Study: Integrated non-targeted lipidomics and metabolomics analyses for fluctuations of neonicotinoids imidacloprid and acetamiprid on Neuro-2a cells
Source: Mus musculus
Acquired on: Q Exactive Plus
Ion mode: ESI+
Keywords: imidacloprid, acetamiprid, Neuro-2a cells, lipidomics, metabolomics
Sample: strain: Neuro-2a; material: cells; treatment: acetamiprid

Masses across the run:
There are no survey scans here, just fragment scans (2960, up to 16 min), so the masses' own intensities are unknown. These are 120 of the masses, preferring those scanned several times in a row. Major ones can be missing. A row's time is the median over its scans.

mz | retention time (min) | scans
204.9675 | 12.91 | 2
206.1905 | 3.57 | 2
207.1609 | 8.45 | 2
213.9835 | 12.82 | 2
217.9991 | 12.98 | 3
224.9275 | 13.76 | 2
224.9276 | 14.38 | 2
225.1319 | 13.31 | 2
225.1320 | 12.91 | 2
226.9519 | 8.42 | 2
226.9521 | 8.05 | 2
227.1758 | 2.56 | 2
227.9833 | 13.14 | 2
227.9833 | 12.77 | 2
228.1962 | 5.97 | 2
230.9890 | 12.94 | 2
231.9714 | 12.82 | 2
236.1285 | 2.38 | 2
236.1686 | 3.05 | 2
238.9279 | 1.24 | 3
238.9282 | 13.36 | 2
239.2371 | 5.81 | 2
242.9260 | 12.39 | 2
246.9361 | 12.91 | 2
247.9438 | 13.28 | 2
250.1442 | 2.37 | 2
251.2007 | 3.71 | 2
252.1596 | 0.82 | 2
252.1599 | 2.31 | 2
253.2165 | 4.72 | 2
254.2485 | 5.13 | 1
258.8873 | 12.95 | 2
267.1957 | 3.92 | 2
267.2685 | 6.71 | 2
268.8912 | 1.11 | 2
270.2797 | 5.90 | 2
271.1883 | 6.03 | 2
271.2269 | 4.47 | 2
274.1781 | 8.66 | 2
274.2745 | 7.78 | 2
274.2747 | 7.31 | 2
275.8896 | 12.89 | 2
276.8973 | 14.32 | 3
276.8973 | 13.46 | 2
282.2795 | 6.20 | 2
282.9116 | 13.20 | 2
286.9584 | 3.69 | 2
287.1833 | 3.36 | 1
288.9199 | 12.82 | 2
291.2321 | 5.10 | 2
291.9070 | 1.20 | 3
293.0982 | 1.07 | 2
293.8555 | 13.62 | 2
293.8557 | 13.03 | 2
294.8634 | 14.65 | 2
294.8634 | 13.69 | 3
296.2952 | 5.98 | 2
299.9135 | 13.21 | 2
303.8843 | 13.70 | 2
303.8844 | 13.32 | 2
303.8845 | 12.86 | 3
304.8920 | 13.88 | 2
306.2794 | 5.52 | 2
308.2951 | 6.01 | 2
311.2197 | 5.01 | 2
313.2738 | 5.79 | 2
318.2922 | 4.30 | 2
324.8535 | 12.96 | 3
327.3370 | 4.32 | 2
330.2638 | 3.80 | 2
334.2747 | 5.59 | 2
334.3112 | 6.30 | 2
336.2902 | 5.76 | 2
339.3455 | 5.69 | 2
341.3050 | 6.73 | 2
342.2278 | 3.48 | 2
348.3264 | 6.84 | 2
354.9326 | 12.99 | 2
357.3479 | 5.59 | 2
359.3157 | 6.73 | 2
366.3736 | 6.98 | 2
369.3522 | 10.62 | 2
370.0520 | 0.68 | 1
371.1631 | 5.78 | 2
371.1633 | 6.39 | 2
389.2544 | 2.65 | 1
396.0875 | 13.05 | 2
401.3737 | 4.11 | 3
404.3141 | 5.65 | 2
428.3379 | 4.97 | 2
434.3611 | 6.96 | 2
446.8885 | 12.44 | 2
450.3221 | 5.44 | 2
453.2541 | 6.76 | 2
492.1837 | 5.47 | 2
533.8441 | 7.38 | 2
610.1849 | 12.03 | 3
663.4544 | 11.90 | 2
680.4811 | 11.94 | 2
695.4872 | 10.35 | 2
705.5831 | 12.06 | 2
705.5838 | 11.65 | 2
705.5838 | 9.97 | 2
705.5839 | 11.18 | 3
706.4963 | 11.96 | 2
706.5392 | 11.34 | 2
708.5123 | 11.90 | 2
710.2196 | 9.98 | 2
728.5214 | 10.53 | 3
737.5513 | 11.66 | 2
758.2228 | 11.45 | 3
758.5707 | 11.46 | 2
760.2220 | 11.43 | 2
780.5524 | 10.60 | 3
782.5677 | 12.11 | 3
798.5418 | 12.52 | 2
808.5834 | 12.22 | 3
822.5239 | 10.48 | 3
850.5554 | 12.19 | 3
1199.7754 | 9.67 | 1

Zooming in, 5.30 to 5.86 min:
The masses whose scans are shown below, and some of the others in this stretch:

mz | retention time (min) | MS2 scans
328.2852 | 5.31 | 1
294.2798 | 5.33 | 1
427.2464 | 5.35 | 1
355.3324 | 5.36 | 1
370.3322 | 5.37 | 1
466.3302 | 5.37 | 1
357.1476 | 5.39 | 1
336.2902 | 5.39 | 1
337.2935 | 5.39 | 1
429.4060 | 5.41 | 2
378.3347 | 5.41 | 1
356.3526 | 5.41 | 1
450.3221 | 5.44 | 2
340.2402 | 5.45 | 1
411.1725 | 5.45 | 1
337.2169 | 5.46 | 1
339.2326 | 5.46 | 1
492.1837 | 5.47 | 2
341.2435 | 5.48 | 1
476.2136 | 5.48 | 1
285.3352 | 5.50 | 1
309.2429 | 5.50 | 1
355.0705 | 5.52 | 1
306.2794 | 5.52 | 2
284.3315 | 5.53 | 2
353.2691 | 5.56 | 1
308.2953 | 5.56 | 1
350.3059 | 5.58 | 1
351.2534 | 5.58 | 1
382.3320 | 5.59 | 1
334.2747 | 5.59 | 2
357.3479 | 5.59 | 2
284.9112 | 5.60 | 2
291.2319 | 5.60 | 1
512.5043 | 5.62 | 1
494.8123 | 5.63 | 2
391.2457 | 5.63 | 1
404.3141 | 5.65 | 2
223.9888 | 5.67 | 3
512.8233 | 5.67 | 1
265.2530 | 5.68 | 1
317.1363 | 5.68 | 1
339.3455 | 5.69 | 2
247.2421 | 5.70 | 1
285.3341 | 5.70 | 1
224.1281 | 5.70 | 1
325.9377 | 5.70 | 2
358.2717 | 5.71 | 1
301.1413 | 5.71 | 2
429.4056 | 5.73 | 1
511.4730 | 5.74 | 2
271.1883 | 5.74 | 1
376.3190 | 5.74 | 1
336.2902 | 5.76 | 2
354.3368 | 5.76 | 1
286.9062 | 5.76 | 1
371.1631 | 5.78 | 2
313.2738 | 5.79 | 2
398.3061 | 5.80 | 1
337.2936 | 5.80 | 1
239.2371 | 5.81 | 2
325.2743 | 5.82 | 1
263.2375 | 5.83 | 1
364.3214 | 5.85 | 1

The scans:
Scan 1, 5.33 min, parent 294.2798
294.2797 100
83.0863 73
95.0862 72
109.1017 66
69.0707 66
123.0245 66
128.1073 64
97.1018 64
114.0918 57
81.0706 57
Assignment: Ion formula C19H36NO+; adduct and structure open. Estimated probability 0.99.
Peaks: 69.0707 C5H9+; 81.0706 C6H9+; 83.0863 C6H11+; 95.0862 C7H11+; 97.1018 C7H13+; 109.1017 C8H13+; 114.0918 C6H12NO+; 128.1073 C7H14NO+; 294.2797 precursor

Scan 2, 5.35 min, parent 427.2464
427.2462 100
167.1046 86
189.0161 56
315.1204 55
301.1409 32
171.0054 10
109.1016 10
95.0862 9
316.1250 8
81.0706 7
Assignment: Likely formula C24H36O5 ([M+Na]+, ion C24H36NaO5+). Estimated probability 0.94.
Possible structures for C24H36O5 [M+Na]+ (probability): 8% CCCCC(CC)COC(=O)c1ccccc1C(=O)OCC(CC)CCC(C)=O (in silico); 5% 2-O-octanoyl 1-O-octyl benzene-1,2-dicarboxylate, CCCCCCCCOC(=O)c1ccccc1C(=O)OC(=O)CCCCCCC; 87% something else
Peaks: 81.0706 C6H9+; 95.0862 C7H11+; 109.1016 C8H13+; 167.1046 C8H16NaO2+; 189.0161 C8H6NaO4+; 301.1409 C16H22NaO4+; 315.1204 C16H20NaO5+; 427.2462 precursor

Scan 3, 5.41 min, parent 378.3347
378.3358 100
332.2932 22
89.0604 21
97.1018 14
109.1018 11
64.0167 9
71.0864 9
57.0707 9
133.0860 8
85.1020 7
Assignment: Ion formula C22H45NNaO2+; adduct and structure open. This ion alone may not settle the call. Estimated probability 0.96.
Peaks: 57.0707 C4H9+; 64.0167 C2H3NNa+; 71.0864 C5H11+; 85.1020 C6H13+; 97.1018 C7H13+; 109.1018 C8H13+; 332.2932 C20H39NNaO+ (loss of C2H6O); 378.3358 precursor

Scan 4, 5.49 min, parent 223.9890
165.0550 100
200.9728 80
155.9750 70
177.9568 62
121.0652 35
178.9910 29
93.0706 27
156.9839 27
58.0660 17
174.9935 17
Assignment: Reads as inorganic or metal-containing ion. A better scan would help confirm this. Estimated probability 0.78.

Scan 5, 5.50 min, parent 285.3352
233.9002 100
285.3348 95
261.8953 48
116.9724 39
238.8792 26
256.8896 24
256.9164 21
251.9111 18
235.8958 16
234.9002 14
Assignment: Reads as inorganic or metal-containing ion. Estimated probability 0.80.

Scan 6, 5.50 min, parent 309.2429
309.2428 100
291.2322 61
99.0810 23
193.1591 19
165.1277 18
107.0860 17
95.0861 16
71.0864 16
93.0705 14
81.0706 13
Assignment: Ion formula C19H33O3+; adduct and structure open. Estimated probability 1.00.
Peaks: 71.0864 C5H11+; 81.0706 C6H9+; 93.0705 C7H9+; 95.0861 C7H11+; 99.0810 C6H11O+; 107.0860 C8H11+; 165.1277 C11H17O+; 193.1591 C13H21O+; 291.2322 C19H31O2+ (loss of H2O); 309.2428 precursor

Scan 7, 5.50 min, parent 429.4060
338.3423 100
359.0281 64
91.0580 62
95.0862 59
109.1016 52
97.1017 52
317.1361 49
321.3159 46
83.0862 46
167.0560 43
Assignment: Best ion formula, uncertain: C25H53N2O3+. A better scan would help confirm this. Estimated probability 0.76.
Peaks: 83.0862 C6H11+; 95.0862 C7H11+; 97.1017 C7H13+; 109.1016 C8H13+; 321.3159 C22H41O+; 338.3423 C22H44NO+ (loss of C3H9NO2)

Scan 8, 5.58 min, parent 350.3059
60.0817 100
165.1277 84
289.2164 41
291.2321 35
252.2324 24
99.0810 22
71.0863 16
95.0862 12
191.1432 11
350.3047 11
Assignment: Best ion formula, uncertain: C22H40NO2+. Estimated probability 0.59.
Peaks: 60.0817 C3H10N+; 71.0863 C5H11+; 95.0862 C7H11+; 99.0810 C6H11O+; 165.1277 C11H17O+; 191.1432 C13H19O+; 252.2324 C16H30NO+ (loss of C6H10O); 291.2321 C19H31O2+ (loss of C3H9N); 350.3047 precursor

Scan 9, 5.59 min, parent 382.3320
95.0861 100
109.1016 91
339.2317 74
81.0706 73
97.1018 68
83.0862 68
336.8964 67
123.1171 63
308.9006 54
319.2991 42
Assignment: Likely formula C23H40O3 ([M+NH4]+, ion C23H44NO3+). Estimated probability 0.83.
Peaks: 81.0706 C6H9+; 83.0862 C6H11+; 95.0861 C7H11+; 97.1018 C7H13+; 109.1016 C8H13+; 123.1171 C9H15+

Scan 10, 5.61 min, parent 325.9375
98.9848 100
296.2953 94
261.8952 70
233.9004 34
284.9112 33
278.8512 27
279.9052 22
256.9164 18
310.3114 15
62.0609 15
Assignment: Reads as inorganic or metal-containing ion. Estimated probability 0.80.

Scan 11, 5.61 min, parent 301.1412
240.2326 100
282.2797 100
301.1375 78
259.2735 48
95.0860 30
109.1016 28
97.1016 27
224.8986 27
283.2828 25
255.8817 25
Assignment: Fragments with one fitting formula: 109.1016 C8H13+, 97.1016 C7H13+, 95.0860 C7H11+.

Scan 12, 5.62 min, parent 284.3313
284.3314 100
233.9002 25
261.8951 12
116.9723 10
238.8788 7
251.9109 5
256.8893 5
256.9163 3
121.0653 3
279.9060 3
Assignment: Reads as inorganic or metal-containing ion. Estimated probability 0.80.

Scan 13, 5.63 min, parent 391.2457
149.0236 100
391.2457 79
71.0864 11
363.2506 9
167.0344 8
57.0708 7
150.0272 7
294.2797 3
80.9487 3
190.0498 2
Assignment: Best ion formula, uncertain: C21H36NaO5+. The call may need more than this one scan. Estimated probability 0.61.
Possible structures for C21H36O5 [M+Na]+ (probability): 5% 1,2r-diacetoxy-4r-hydroxy-n-heptadeca-16-yne, C#CCCCCCCCCCCCC(O)CC(COC(C)=O)OC(C)=O; 5% [(2R,4R)-2-acetyloxy-1-hydroxyheptadec-16-yn-4-yl] acetate, C#CCCCCCCCCCCCC(CC(CO)OC(C)=O)OC(C)=O; 90% something else
Peaks: 57.0708 C4H9+; 71.0864 C5H11+; 149.0236 C8H5O3+; 167.0344 C8H7O4+; 363.2506 C20H36NaO4+ (loss of CO); 391.2457 precursor

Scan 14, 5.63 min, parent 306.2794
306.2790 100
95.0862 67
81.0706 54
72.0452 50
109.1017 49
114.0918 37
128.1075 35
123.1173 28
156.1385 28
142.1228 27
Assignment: Probably FA 18:3 amide of dimethylamine, C20H35NO, as [M+H]+. Estimated probability 0.81.
Peaks: 72.0452 C3H6NO+; 81.0706 C6H9+; 95.0862 C7H11+; 109.1017 C8H13+; 114.0918 C6H12NO+; 123.1173 C9H15+; 128.1075 C7H14NO+; 142.1228 C8H16NO+; 156.1385 C9H18NO+; 306.2790 precursor

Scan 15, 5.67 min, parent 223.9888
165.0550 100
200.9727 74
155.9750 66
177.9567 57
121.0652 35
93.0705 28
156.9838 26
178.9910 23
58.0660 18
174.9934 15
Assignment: Reads as inorganic or metal-containing ion. A better scan would help confirm this. Estimated probability 0.78.

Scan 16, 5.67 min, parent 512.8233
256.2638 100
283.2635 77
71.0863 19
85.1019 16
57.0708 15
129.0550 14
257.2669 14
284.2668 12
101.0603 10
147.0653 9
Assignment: Fragments with one fitting formula: 129.0550 C6H9O3+, 101.0603 C5H9O2+, 85.1019 C6H13+, 71.0863 C5H11+, 57.0708 C4H9+.

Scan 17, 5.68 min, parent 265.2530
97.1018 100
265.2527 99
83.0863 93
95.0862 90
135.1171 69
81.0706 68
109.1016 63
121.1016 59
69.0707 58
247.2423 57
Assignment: Ion formula C18H33O+; adduct and structure open. Estimated probability 1.00. Likely class: Fatty Acyls.
Peaks: 69.0707 C5H9+; 81.0706 C6H9+; 83.0863 C6H11+; 95.0862 C7H11+; 97.1018 C7H13+; 109.1016 C8H13+; 121.1016 C9H13+; 135.1171 C10H15+; 247.2423 C18H31+ (loss of H2O); 265.2527 precursor

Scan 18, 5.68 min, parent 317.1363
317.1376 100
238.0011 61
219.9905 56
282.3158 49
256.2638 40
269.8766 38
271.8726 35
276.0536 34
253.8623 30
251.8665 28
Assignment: Unknown.

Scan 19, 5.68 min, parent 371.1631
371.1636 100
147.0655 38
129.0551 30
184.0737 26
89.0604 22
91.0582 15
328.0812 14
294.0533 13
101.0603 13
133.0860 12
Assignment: Likely magnesium adduct ion: MgC12H29NO10+. Estimated probability 0.53.

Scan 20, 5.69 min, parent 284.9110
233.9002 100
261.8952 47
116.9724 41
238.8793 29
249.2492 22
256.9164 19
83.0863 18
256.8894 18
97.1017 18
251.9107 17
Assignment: Precursor loses CO to 256.9164. Fragments with one fitting formula: 83.0863 C6H11+.

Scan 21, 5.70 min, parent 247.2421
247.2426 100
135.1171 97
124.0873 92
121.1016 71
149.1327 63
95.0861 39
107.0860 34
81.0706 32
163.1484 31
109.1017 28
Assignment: Ion formula C18H31+; adduct and structure open. Estimated probability 1.00.
Peaks: 81.0706 C6H9+; 95.0861 C7H11+; 107.0860 C8H11+; 109.1017 C8H13+; 121.1016 C9H13+; 135.1171 C10H15+; 149.1327 C11H17+ (loss of C7H14); 163.1484 C12H19+ (loss of C6H12); 247.2426 precursor

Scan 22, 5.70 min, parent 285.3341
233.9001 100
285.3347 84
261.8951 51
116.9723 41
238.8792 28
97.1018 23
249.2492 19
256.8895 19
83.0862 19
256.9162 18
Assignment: Reads as inorganic or metal-containing ion. A better scan would help confirm this. Estimated probability 0.75.

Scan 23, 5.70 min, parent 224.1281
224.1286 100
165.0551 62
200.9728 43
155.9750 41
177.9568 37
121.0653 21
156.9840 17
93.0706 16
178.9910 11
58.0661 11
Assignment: Best ion formula, uncertain: C12H18NO3+.

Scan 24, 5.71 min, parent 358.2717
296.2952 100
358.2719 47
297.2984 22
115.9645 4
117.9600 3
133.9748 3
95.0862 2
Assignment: Best ion formula, uncertain: C21H37NNaO2+. This ion alone may not settle the call. Much of the strong signal is not assigned to this ion.

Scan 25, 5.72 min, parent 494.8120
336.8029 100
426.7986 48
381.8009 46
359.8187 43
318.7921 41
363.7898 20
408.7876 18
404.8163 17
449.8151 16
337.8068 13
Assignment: Reads as inorganic or metal-containing ion. Estimated probability 0.80.

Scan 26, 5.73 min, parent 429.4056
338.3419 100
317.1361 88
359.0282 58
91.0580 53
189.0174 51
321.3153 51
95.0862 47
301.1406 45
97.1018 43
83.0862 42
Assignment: Best ion formula, uncertain: C25H53N2O3+. A better scan would help confirm this. Estimated probability 0.76.
Peaks: 83.0862 C6H11+; 95.0862 C7H11+; 97.1018 C7H13+; 321.3153 C22H41O+; 338.3419 C22H44NO+ (loss of C3H9NO2)

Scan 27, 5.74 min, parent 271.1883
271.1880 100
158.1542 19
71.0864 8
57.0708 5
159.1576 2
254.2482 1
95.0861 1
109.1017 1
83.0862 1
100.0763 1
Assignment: Fragments with one fitting formula: 71.0864 C5H11+, 57.0708 C4H9+.

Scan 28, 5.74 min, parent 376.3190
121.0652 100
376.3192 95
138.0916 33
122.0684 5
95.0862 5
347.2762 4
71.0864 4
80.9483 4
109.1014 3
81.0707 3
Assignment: Ion formula C22H43NNaO2+; adduct and structure open. This ion alone may not settle the call. Estimated probability 0.93.
Peaks: 95.0862 C7H11+; 121.0652 C8H9O+; 138.0916 C8H12NO+; 376.3192 precursor

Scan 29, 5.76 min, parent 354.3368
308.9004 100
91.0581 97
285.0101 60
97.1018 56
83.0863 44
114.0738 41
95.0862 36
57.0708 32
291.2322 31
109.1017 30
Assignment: Best ion formula, uncertain: C22H44NO2+. This ion alone may not settle the call. Much of the strong signal is not assigned to this ion.

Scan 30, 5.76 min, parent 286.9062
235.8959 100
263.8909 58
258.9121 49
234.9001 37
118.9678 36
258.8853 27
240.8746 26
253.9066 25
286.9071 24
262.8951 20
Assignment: Reads as inorganic or metal-containing ion. Estimated probability 0.80.

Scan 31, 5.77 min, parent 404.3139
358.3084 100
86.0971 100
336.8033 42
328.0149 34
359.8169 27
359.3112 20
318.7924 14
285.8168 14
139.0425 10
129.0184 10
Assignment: Precursor loses CH2O2 to 358.3084. Fragments with one fitting formula: 86.0971 C5H12N+.

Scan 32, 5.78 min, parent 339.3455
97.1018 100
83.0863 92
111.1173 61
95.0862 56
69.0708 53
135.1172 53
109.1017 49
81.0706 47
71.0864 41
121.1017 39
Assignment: Probably FA 22:1 amide, C22H43NO, as [M+H]+. What was isolated is the M+1 isotope of that ion. Estimated probability 0.78.

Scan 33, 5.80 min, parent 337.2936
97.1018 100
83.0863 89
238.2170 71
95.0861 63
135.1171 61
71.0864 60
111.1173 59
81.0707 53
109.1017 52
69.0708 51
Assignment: Fragments with one fitting formula: 135.1171 C10H15+, 111.1173 C8H15+, 109.1017 C8H13+, 97.1018 C7H13+, 95.0861 C7H11+, 83.0863 C6H11+, 81.0707 C6H9+, 71.0864 C5H11+, 69.0708 C5H9+.

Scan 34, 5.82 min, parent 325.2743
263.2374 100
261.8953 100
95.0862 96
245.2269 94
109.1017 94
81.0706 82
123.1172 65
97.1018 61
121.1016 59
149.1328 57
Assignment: Tentatively the lipid FA 18:2 ester of ethylene glycol (C20H36O3, [M+H]+). Estimated probability 0.68.
Peaks: 81.0706 C6H9+; 95.0862 C7H11+; 97.1018 C7H13+; 109.1017 C8H13+; 121.1016 C9H13+; 123.1172 C9H15+; 149.1328 C11H17+; 245.2269 C18H29+; 263.2374 C18H31O+ (loss of C2H6O2)

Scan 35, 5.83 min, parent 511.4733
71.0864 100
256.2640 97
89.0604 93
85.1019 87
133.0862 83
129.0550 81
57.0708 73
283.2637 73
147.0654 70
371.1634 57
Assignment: Ion formula C32H63O4+; adduct and structure open. Estimated probability 0.96. Likely class: Fatty Acyls. A better scan would help confirm this.
Peaks: 57.0708 C4H9+; 71.0864 C5H11+; 85.1019 C6H13+; 129.0550 C6H9O3+; 147.0654 C6H11O4+; 283.2637 C18H35O2+

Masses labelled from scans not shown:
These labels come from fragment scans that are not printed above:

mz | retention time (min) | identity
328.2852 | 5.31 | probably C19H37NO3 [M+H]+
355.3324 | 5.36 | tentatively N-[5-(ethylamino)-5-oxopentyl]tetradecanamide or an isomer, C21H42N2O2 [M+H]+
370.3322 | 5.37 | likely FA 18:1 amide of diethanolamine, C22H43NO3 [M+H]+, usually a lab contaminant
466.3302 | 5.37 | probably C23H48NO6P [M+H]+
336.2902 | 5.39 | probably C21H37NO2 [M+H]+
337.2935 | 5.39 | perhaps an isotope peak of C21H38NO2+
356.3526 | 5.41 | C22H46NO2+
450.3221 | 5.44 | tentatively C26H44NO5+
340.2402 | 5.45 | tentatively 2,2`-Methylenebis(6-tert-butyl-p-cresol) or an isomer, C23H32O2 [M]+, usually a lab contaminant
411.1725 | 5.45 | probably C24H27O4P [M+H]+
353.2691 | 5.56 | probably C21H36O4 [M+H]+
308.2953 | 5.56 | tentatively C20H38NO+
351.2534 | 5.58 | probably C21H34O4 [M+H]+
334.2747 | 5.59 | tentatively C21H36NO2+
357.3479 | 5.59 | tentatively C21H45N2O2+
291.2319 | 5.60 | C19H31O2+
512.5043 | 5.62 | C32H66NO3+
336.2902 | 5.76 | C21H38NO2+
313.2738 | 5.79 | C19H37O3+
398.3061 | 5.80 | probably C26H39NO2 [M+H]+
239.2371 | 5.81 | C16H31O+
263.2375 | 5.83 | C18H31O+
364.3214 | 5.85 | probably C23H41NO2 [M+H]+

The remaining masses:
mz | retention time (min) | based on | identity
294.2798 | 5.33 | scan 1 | C19H36NO+
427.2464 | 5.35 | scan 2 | probably C24H36O5 [M+Na]+
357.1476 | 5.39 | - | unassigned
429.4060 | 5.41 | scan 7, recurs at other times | tentatively C25H53N2O3+ (perhaps background, or a peak's tail)
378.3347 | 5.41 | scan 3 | probably C22H45NNaO2+
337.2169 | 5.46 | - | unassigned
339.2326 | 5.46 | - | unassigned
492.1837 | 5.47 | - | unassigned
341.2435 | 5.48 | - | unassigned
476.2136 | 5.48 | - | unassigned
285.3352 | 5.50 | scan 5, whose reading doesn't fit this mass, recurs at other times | unassigned (perhaps background, or a peak's tail)
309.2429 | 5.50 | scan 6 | C19H33O3+
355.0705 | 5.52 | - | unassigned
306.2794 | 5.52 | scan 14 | likely FA 18:3 amide of dimethylamine, C20H35NO [M+H]+
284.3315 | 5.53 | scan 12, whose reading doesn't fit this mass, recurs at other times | unassigned (perhaps background, or a peak's tail)
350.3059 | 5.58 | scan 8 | tentatively C22H40NO2+
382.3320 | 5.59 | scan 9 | probably C23H40O3 [M+NH4]+
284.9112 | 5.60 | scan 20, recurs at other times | unassigned (perhaps background, or a peak's tail)
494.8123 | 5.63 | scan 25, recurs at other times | probably an inorganic or metal-containing ion (perhaps background, or a peak's tail)
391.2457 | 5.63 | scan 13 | tentatively C21H36NaO5+
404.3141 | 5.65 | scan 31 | unassigned
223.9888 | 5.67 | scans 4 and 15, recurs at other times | probably an inorganic or metal-containing ion (perhaps background, or a peak's tail)
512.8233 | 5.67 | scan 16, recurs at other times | unassigned (perhaps background, or a peak's tail)
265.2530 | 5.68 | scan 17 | C18H33O+
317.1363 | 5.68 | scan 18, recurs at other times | unassigned (perhaps background, or a peak's tail)
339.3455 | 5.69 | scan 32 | perhaps an isotope peak of C22H44NO+
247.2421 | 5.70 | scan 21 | C18H31+
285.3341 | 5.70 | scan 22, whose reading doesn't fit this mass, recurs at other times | unassigned (perhaps background, or a peak's tail)
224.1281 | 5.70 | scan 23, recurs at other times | tentatively C12H18NO3+ (perhaps background, or a peak's tail)
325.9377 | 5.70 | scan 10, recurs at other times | probably an inorganic or metal-containing ion (perhaps background, or a peak's tail)
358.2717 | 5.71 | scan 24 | tentatively C21H37NNaO2+ (the spectrum may be mixed)
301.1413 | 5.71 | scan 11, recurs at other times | unassigned (perhaps background, or a peak's tail)
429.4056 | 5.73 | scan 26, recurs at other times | tentatively C25H53N2O3+ (perhaps background, or a peak's tail)
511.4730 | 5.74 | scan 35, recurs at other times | probably C32H63O4+ (perhaps background, or a peak's tail)
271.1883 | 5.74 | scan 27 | unassigned
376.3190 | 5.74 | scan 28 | probably C22H43NNaO2+
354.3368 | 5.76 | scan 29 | tentatively C22H44NO2+ (the spectrum may be mixed)
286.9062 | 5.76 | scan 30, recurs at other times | probably an inorganic or metal-containing ion (perhaps background, or a peak's tail)
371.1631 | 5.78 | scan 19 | probably a magnesium adduct ion
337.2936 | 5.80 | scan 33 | unassigned
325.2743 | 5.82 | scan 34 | tentatively FA 18:2 ester of ethylene glycol, C20H36O3 [M+H]+